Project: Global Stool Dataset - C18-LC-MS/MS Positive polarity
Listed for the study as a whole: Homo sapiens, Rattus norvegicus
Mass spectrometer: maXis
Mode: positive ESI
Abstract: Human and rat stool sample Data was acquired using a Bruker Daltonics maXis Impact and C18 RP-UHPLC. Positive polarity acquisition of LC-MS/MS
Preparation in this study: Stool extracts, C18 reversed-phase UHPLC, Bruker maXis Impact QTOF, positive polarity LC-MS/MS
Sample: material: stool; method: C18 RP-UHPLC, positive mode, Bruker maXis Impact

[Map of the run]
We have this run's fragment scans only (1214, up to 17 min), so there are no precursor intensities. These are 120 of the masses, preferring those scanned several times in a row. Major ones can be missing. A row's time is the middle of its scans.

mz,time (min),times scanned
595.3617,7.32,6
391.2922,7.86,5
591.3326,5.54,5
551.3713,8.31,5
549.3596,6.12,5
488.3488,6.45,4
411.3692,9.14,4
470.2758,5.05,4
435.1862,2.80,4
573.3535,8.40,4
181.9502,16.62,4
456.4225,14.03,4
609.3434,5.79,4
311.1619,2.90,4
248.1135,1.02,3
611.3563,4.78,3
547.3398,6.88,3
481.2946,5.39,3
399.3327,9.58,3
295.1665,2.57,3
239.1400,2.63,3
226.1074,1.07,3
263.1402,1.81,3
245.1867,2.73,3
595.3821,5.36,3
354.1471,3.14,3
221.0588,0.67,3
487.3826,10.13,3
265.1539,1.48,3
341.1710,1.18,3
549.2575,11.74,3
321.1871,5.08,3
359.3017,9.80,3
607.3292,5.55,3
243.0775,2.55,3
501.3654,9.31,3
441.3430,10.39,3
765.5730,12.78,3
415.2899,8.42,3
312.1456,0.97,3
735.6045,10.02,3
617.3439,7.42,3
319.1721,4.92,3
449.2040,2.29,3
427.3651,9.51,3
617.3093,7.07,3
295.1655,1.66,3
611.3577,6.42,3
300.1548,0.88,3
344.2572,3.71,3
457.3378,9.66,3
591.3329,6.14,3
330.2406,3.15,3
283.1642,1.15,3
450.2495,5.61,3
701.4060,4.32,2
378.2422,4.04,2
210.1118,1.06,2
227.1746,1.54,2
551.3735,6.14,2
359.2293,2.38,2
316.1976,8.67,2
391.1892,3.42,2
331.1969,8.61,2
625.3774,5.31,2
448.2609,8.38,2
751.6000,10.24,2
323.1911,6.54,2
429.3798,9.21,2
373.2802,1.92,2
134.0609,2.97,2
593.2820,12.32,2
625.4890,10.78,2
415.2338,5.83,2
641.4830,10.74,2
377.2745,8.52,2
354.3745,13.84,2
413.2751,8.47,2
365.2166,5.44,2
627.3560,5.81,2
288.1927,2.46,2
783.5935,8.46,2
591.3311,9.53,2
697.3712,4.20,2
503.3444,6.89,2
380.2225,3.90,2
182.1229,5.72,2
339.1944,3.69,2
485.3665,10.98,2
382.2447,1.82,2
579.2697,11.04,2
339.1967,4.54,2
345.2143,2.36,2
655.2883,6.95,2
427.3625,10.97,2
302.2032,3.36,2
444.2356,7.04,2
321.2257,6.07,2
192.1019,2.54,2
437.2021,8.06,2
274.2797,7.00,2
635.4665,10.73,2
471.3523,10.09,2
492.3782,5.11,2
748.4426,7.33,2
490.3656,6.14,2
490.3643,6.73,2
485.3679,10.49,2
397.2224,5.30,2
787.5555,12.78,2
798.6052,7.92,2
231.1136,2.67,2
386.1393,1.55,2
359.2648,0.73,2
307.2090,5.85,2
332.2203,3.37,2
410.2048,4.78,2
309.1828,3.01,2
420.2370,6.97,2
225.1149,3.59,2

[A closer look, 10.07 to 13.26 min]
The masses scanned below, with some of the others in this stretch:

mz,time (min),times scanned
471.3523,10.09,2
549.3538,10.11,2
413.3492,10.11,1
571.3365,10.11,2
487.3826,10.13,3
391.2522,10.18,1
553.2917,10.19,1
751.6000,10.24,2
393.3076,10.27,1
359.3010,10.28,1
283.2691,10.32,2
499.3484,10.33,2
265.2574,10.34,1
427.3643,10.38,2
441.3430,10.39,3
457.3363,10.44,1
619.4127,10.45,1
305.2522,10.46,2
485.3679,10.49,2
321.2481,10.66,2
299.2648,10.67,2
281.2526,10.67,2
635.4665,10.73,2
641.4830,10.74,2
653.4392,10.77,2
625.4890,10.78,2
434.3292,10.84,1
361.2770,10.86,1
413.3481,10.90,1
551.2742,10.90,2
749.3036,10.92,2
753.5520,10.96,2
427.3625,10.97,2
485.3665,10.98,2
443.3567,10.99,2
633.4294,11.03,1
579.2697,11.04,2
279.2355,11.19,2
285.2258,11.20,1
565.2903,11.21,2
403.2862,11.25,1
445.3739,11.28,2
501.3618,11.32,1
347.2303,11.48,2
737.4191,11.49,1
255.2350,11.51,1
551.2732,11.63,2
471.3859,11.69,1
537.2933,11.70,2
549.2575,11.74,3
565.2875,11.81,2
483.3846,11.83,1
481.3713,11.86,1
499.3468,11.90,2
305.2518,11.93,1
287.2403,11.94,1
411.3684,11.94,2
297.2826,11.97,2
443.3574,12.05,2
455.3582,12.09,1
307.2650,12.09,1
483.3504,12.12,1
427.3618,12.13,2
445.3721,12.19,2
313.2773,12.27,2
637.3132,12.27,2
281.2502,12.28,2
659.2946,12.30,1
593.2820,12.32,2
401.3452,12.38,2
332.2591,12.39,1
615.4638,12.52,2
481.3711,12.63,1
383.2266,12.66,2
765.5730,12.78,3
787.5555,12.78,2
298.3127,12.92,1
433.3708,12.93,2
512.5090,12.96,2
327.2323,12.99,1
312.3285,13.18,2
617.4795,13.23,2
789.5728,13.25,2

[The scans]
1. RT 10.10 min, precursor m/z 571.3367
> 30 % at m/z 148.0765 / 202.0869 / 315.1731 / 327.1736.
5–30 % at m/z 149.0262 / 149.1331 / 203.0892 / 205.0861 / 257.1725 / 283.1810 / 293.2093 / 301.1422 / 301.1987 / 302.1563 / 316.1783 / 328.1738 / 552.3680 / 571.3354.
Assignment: Small ions: 149.1331 C11H17+. No formula scored well. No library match.

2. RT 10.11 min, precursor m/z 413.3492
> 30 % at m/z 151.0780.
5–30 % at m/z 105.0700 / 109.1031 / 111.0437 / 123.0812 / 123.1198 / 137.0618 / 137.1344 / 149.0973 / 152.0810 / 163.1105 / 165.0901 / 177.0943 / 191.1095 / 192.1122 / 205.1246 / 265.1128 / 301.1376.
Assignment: Small ions: 123.0812 C8H11O+, 105.0700 C8H9+. No formula scored well. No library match.

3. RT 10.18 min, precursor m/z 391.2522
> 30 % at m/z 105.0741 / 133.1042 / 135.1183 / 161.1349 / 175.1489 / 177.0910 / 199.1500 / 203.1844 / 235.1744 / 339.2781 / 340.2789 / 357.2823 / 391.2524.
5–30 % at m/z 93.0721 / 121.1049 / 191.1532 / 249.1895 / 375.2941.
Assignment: No formula scored well. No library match.

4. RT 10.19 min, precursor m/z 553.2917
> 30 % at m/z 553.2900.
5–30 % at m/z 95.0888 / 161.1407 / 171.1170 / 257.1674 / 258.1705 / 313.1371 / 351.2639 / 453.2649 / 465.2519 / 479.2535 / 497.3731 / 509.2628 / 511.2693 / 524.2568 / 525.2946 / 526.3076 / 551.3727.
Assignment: Losses from the precursor: CO to 525.2946. Small ions: 171.1170 C13H15+, 161.1407 C6H17N4O+. No formula scored well. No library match.

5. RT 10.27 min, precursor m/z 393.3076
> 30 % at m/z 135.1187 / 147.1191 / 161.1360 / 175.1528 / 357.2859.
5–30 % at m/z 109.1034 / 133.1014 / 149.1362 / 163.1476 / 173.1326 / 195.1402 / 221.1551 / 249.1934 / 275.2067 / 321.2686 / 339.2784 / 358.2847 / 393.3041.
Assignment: Losses from the precursor: 2 H2O to 357.2859. Small ions: 173.1326 C13H17+, 163.1476 C12H19+, 133.1014 C10H13+. No formula scored well. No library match.

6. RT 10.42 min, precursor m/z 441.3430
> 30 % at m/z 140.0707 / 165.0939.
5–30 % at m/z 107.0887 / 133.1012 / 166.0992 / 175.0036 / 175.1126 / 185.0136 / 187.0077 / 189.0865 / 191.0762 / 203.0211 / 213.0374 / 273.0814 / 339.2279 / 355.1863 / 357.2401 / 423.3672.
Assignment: Small ions: 133.1012 C10H13+. No formula scored well. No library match.

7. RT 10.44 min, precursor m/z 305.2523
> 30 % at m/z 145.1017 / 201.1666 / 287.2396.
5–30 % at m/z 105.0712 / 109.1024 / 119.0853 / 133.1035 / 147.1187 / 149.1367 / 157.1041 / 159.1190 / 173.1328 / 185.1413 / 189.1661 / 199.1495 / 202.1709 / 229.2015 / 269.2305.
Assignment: Losses from the precursor: H2O to 287.2396, 2 H2O to 269.2305. No formula scored well. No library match.

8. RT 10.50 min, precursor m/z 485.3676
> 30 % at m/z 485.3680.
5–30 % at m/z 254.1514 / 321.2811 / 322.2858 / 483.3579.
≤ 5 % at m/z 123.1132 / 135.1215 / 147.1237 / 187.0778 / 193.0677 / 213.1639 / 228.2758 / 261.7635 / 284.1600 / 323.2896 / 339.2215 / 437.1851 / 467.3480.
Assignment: Small ions: 147.1237 C5H15N4O+. No formula scored well. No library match.

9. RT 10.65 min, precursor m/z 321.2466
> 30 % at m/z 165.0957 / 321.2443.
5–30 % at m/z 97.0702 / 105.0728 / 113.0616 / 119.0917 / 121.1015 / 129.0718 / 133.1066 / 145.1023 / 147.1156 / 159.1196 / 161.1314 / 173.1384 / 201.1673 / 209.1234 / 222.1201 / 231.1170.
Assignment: Small ions: 173.1384 C7H17N4O+, 121.1015 C9H13+. No formula scored well. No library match.

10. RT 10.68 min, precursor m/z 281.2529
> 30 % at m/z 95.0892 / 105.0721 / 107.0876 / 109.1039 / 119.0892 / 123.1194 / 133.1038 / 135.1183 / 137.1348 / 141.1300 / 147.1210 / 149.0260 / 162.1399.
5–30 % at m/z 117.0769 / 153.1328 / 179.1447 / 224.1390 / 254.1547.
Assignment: No formula scored well. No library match.

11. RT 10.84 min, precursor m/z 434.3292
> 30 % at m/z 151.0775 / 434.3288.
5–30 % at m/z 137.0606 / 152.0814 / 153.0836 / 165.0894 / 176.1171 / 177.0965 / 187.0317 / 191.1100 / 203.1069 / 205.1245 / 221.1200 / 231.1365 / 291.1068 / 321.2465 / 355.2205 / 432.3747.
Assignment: Ion formula probably C26H44NO4+. This scan alone may not settle the call. Some main peaks are unassigned, so the spectrum may be mixed.

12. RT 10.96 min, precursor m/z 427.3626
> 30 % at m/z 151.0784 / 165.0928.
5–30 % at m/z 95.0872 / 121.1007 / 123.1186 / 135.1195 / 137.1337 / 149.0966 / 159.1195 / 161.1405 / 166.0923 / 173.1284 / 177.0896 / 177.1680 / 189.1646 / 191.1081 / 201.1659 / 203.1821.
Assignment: Small ions: 161.1405 C6H17N4O+, 149.0966 C10H13O+, 121.1007 C9H13+. No formula scored well. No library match.

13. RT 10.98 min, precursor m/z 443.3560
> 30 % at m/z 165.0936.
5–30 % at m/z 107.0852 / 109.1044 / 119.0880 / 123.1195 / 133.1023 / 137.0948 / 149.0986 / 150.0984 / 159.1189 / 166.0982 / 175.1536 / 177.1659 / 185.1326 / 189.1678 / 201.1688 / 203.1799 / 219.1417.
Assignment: Small ions: 107.0852 C8H11+. Candidate ion formulas, none certain: C26H51O3S+, score 0.13. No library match.

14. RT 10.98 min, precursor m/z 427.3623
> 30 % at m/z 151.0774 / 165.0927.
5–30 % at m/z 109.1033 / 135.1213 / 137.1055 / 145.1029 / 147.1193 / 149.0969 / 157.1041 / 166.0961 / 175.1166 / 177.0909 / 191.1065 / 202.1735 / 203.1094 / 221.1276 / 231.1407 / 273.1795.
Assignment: Small ions: 149.0969 C10H13O+. No formula scored well. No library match.

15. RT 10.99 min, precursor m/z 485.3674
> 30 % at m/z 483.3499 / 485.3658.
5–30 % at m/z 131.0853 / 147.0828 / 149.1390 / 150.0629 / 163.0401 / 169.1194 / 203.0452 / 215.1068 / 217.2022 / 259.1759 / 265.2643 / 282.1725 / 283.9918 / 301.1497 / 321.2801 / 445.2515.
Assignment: Small ions: 149.1390 C5H17N4O+, 131.0853 C10H11+. No formula scored well. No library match.

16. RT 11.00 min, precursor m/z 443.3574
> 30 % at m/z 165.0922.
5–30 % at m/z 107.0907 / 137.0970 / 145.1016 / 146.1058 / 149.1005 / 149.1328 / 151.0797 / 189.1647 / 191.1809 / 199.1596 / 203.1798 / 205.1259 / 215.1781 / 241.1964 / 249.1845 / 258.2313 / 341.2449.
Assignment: Small ions: 149.1328 C11H17+, 145.1016 C11H13+, 137.0970 C9H13O+. No formula scored well. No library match.

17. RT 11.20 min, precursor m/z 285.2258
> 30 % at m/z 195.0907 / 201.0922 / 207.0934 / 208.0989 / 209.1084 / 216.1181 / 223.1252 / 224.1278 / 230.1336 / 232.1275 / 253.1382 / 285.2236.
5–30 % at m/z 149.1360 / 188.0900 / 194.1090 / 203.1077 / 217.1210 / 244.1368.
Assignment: No formula scored well. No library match.

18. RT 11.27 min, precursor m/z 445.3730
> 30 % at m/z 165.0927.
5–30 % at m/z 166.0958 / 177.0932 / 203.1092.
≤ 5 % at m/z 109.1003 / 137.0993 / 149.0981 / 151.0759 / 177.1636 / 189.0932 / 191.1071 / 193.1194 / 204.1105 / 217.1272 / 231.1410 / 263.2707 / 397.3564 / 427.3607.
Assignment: Candidate ion formulas, none certain: C26H53O3S+, score 0.08. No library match.

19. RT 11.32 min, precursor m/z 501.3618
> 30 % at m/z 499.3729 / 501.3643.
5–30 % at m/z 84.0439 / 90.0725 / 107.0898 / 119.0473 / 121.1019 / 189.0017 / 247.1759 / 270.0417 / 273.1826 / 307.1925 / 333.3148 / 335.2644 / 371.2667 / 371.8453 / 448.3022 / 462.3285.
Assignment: Small ions: 121.1019 C9H13+, 84.0439 C4H6NO+. Possible markers: 84.0439 (glutamate or glutamine fragment). No formula scored well. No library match.

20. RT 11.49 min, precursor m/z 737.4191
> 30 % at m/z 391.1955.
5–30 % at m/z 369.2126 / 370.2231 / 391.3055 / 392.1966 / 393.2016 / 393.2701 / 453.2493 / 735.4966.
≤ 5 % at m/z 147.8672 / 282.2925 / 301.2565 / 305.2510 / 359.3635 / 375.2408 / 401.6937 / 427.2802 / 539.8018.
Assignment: No formula scored well. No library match.

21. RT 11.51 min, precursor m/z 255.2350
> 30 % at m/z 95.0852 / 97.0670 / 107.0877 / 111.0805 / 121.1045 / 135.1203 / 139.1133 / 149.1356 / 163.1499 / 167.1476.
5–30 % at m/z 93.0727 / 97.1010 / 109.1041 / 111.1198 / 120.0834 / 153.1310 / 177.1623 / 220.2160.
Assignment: No formula scored well. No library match.

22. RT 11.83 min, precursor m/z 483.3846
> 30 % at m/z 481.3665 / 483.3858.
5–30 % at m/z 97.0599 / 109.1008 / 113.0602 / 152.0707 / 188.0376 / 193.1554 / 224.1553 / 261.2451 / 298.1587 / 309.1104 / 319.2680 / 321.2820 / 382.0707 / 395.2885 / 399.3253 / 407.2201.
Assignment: Small ions: 113.0602 C6H9O2+, 109.1008 C8H13+. No formula scored well. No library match.

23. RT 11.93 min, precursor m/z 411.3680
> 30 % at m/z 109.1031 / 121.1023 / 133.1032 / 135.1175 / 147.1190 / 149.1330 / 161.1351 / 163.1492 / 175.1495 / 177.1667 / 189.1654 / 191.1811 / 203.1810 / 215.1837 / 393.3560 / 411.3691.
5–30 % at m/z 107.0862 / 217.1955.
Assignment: Losses from the precursor: H2O to 393.3560. Small ions: 149.1330 C11H17+, 135.1175 C10H15+, 107.0862 C8H11+. No formula scored well. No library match.

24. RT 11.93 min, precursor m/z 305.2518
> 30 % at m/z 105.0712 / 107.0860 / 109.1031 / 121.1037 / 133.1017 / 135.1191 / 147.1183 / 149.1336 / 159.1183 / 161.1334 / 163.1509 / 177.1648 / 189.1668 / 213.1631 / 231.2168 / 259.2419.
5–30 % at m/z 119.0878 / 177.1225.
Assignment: No formula scored well. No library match.

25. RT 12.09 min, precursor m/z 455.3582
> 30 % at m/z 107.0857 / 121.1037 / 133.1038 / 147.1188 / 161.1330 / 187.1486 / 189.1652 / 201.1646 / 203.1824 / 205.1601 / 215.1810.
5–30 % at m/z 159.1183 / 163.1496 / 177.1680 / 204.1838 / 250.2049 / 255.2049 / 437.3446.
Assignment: Losses from the precursor: H2O to 437.3446. Small ions: 161.1330 C12H17+, 107.0857 C8H11+. No formula scored well. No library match.

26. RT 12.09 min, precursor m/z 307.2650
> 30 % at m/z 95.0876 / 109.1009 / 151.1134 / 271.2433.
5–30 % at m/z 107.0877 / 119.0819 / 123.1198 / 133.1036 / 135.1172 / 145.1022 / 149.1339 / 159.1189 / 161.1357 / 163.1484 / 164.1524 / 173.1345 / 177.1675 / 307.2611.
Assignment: Ion formula probably C20H35O2+. Some main peaks are unassigned, so the spectrum may be mixed.

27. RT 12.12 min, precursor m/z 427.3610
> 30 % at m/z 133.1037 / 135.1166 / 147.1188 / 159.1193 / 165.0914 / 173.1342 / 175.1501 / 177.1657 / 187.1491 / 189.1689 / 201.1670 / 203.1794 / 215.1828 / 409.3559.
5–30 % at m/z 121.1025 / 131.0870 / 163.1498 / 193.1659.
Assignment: Small ions: 135.1166 C10H15+. No formula scored well. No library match.

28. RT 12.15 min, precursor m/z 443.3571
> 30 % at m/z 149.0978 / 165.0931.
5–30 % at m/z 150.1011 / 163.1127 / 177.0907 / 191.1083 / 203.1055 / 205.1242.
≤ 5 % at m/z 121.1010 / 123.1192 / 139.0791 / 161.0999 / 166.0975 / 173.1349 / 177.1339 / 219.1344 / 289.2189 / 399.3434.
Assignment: Candidate ion formulas, none certain: C26H51O3S+, score 0.10. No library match.

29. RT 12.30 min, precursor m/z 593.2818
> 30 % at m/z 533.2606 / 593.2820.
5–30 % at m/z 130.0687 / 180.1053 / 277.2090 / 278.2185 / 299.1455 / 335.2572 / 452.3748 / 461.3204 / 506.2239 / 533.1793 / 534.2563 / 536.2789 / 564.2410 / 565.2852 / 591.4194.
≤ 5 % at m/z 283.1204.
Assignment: Losses from the precursor: CO to 565.2852, C2H4O2 to 533.2606. No formula scored well. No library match.

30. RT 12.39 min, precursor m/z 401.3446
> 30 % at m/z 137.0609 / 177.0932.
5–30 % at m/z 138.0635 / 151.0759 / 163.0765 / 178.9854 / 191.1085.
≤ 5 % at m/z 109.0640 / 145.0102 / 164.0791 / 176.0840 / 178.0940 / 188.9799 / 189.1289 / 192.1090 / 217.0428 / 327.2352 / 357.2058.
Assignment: Ion formula probably C27H45O2+. This scan alone may not settle the call.

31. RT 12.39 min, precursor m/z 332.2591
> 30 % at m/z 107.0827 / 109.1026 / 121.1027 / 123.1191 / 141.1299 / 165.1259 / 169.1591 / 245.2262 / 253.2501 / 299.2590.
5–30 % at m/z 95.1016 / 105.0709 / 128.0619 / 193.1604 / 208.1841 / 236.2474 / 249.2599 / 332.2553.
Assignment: Ion formula probably C21H34NO2+. Some main peaks are unassigned, so the spectrum may be mixed.

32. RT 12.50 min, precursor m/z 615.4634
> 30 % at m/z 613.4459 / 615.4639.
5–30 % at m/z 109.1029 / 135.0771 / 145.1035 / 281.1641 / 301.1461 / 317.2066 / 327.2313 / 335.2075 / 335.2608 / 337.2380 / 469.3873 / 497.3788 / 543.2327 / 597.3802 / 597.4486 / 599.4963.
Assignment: Losses from the precursor: H2O to 597.4486. No formula scored well. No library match.

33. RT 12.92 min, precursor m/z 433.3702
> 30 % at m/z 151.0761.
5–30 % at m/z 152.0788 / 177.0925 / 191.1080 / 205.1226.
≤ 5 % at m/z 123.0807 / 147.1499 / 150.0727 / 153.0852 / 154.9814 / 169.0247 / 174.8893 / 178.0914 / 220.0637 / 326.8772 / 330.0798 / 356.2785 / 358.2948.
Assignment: C28H49O3+; most likely C28H48O3 as [M+H]+. No structure assigned. This scan alone may not settle the call.
Assigned peaks: m/z 151.0761 C9H11O2+ | m/z 205.1226 C13H17O2+
Candidates for C28H48O3 [M+H]+, with the chance of each: 13'-Hydroxy-gamma-tocopherol, Cc1c(O)cc2c(c1C)OC(C)(CCCC(C)CCCC(C)CCCC(C)CO)CC2 (17%) | other (83%)

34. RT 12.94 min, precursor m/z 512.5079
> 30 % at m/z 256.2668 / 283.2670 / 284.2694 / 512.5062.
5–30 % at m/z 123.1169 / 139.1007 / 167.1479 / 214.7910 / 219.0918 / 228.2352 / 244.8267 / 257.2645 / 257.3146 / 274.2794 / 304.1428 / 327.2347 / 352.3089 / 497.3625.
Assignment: Ion formula probably C32H66NO3+. This scan alone may not settle the call. Some main peaks are unassigned, so the spectrum may be mixed.

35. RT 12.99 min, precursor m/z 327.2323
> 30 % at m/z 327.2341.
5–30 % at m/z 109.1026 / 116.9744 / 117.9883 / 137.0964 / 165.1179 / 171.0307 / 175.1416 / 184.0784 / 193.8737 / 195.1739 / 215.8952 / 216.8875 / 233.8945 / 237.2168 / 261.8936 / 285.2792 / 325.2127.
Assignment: Ion formula probably C22H31O2+.

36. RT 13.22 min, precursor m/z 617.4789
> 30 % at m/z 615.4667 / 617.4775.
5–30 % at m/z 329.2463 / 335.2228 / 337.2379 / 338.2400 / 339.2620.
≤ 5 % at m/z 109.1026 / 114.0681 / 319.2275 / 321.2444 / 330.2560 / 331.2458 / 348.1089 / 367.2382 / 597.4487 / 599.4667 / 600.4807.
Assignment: Ion formula probably C36H66NaO6+. This scan alone may not settle the call.

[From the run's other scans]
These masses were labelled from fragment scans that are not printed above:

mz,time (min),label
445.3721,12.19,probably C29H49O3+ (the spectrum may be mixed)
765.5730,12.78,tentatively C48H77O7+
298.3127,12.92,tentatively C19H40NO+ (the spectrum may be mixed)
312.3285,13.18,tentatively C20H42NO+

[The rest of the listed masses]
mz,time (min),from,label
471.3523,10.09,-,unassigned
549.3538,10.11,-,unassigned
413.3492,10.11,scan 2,unassigned
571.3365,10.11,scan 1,unassigned
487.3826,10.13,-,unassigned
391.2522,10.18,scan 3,unassigned
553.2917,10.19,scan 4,unassigned
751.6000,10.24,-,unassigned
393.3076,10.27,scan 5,unassigned
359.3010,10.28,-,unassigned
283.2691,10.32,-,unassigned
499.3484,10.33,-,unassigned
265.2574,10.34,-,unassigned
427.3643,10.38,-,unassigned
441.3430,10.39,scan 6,unassigned
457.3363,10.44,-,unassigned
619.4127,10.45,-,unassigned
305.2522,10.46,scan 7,unassigned
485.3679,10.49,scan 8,unassigned
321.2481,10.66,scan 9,unassigned
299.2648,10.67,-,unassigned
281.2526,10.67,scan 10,unassigned
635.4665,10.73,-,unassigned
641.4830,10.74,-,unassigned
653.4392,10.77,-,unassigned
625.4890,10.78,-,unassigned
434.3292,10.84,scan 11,tentatively C26H44NO4+ (the spectrum may be mixed)
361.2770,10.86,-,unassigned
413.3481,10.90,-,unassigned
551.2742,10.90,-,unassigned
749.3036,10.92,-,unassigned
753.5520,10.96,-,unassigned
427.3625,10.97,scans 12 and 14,unassigned
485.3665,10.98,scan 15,unassigned
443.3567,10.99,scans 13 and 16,unassigned
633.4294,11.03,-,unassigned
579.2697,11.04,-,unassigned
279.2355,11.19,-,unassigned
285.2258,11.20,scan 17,unassigned
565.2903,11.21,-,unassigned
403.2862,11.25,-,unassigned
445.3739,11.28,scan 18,unassigned
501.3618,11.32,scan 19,unassigned
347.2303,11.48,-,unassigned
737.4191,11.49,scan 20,unassigned
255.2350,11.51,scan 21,unassigned
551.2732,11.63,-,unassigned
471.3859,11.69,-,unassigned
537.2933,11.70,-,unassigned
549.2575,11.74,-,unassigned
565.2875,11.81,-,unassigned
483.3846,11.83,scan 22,unassigned
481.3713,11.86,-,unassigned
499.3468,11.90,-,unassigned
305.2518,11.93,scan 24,unassigned
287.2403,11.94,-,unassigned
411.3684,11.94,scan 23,unassigned
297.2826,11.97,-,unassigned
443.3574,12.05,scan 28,unassigned
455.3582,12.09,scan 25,unassigned
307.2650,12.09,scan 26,tentatively C20H35O2+ (the spectrum may be mixed)
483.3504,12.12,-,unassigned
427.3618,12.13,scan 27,unassigned
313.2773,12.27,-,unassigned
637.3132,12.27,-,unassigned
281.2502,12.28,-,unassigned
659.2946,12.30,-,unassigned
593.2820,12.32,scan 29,unassigned
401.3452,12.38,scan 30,tentatively C27H45O2+
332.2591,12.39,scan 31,tentatively C21H34NO2+ (the spectrum may be mixed)
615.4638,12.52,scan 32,unassigned
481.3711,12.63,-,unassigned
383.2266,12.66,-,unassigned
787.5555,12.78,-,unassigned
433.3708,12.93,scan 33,probably C28H48O3 [M+H]+
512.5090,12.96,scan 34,tentatively C32H66NO3+ (the spectrum may be mixed)
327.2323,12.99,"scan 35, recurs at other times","tentatively C22H31O2+ (perhaps background, or a peak's tail)"
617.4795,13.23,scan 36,tentatively C36H66NaO6+
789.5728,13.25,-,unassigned